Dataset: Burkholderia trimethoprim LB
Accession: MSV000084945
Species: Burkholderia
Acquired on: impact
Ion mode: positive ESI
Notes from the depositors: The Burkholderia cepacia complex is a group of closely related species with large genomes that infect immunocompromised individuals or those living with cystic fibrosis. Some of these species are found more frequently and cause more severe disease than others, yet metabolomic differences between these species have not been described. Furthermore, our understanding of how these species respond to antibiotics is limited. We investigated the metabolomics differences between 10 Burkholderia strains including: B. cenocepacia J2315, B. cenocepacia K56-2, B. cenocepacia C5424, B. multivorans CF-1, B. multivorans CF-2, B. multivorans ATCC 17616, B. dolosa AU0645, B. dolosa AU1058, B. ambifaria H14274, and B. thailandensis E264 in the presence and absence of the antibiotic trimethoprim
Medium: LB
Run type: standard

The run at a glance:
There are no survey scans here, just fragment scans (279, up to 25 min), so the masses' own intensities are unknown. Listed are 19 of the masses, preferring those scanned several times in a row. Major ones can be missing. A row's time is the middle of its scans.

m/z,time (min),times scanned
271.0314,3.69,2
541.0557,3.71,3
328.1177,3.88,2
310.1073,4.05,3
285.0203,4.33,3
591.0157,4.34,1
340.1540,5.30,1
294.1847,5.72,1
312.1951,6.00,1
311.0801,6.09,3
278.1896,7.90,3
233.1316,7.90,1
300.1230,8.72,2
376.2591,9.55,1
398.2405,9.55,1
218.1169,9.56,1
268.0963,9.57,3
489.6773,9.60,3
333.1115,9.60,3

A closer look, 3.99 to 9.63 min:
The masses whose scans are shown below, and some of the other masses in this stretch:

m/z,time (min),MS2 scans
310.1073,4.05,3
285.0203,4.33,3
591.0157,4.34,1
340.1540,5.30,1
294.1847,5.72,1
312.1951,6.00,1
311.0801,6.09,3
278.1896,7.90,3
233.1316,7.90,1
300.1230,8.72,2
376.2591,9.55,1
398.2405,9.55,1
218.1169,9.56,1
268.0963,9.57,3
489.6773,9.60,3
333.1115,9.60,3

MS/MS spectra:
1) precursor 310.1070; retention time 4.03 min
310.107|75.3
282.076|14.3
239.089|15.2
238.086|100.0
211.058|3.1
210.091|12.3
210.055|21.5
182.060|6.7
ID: Tentative composition C18H16NO4+. (p = 0.58).
Fragment ions:
  182.060 = C12H8NO+
  210.055 = C13H8NO2+
  210.091 = C14H12NO+
  238.086 = C15H12NO2+ loss of C3H4O2
  282.076 = C16H12NO4+ loss of C2H4
  310.107 = precursor

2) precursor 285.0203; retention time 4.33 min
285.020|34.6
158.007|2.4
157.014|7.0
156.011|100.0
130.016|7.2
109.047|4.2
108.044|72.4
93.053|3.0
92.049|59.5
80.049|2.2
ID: Level 2: Sulfachloropyridazine | C10H9ClN4O2S | [M+H]+ | Nc1ccc(S(=O)(=O)Nc2ccc(Cl)nn2)cc1.
Fragment ions:
  80.049 = C5H6N+
  92.049 = C6H6N+ (*c1ccc(N)cc1)
  108.044 = C6H6NO+
  130.016 = C4H5ClN3+ (*Nc1ccc(Cl)nn1)
  156.011 = C6H6NO2S+ (*S(=O)(=O)c1ccc(N)cc1)
  285.020 = precursor

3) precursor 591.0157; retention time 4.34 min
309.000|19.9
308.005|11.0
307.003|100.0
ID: Appears at about the same time as scan 2, and the two masses fit one molecule, C10H9ClN4O2S, as [M+H]+ there and [2M+Na]+ here. So this ion is probably C20H18Cl2N8NaO4S2+.

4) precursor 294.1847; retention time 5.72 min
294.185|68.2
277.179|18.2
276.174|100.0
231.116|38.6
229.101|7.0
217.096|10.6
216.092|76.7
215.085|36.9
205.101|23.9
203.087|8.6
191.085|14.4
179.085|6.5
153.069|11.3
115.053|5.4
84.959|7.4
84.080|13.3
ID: Tentatively E-10-Hydroxyamitriptyline, CN(C)CCC=C1c2ccccc2CC(O)c2ccccc21 (C20H23NO, [M+H]+). (p = 0.70).
Possible structures for C20H23NO [M+H]+ (probability):
  E-10-Hydroxyamitriptyline, CN(C)CCC=C1c2ccccc2CC(O)c2ccccc21 (0.70)
  CN(C)CCCC1(O)c2ccccc2C=Cc2ccccc21 (0.04)
  CN(C)CCCC1(O)C=c2ccccc2=Cc2ccccc21 (0.03)
  something else (0.23)
Fragment ions:
  84.080 = C5H10N+
  115.053 = C9H7+
  153.069 = C12H9+
  179.085 = C14H11+
  191.085 = C15H11+
  205.101 = C16H13+ loss of C4H11NO
  216.092 = C17H12+•
  231.116 = C18H15+
  276.174 = C20H22N+ loss of H2O
  294.185 = precursor

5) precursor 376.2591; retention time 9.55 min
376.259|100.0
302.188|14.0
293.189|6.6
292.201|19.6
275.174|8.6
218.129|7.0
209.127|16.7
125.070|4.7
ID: Tentatively CC(C)(C)C(=O)Nc1cc(NC(=O)C(C)(C)C)cc(NC(=O)C(C)(C)C)c1 (C21H33N3O3, [M+H]+). (p = 0.69). Class: Benzene and substituted derivatives.
Possible structures for C21H33N3O3 [M+H]+ (probability):
  CC(C)(C)C(=O)Nc1cc(NC(=O)C(C)(C)C)cc(NC(=O)C(C)(C)C)c1 (0.69)
  something else (0.31)
Fragment ions:
  125.070 = C6H9N2O+
  209.127 = C11H17N2O2+
  218.129 = C12H16N3O+
  275.174 = C16H23N2O2+
  292.201 = C16H26N3O2+ loss of C5H8O
  302.188 = C19H26O3+•
  376.259 = precursor

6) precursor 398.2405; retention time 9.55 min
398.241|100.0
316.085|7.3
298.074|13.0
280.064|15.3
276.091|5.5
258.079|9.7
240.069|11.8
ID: Elutes with scan 5, and together they fit one molecule, C21H33N3O3, as [M+H]+ there and [M+Na]+ here. The ion is then C21H33N3NaO3+.

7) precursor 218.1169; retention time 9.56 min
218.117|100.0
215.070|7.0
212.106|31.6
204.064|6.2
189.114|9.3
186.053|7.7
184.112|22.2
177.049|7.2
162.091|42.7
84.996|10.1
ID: Tentative composition C13H16NO2+.

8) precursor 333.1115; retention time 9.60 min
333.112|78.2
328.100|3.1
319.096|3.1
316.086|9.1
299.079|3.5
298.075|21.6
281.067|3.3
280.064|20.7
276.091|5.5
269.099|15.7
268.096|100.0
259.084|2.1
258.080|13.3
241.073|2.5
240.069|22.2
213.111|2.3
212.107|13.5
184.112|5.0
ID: Likely metal adduct ion. (p = 0.62)

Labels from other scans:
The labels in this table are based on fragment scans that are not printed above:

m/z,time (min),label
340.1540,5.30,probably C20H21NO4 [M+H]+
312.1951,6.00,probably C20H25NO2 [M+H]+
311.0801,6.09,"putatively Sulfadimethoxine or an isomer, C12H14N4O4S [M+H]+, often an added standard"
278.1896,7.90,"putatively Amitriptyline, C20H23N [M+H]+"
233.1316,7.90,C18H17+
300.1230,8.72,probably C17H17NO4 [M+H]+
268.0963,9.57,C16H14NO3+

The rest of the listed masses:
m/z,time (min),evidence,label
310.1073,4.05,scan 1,tentatively C18H16NO4+
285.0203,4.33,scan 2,"putatively Sulfachloropyridazine, C10H9ClN4O2S [M+H]+, often an added standard"
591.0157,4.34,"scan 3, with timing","probably [2M+Na]+ of the molecule that gives 285.0203 (putatively Sulfachloropyridazine), often an added standard"
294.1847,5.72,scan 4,"tentatively E-10-Hydroxyamitriptyline, C20H23NO [M+H]+"
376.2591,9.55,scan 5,"tentatively CC(C)(C)C(=O)Nc1cc(NC(=O)C(C)(C)C)cc(NC(=O)C(C)(C)C)c1, C21H33N3O3 [M+H]+, usually a lab contaminant"
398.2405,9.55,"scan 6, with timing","probably [M+Na]+ of the molecule that gives 376.2591 (C21H33N3O3), usually a lab contaminant"
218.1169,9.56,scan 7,tentatively C13H16NO2+
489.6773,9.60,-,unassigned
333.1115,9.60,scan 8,probably a metal adduct ion

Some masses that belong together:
- At 4.33 min, 2 masses probably come from one molecule, putatively Sulfachloropyridazine (C10H9ClN4O2S), often an added standard: 285.0203 [M+H]+ and 591.0157 [2M+Na]+.
- At 9.55 min, 2 masses probably come from one molecule, tentatively CC(C)(C)C(=O)Nc1cc(NC(=O)C(C)(C)C)cc(NC(=O)C(C)(C)C)c1 (C21H33N3O3), usually a lab contaminant: 376.2591 [M+H]+ and 398.2405 [M+Na]+.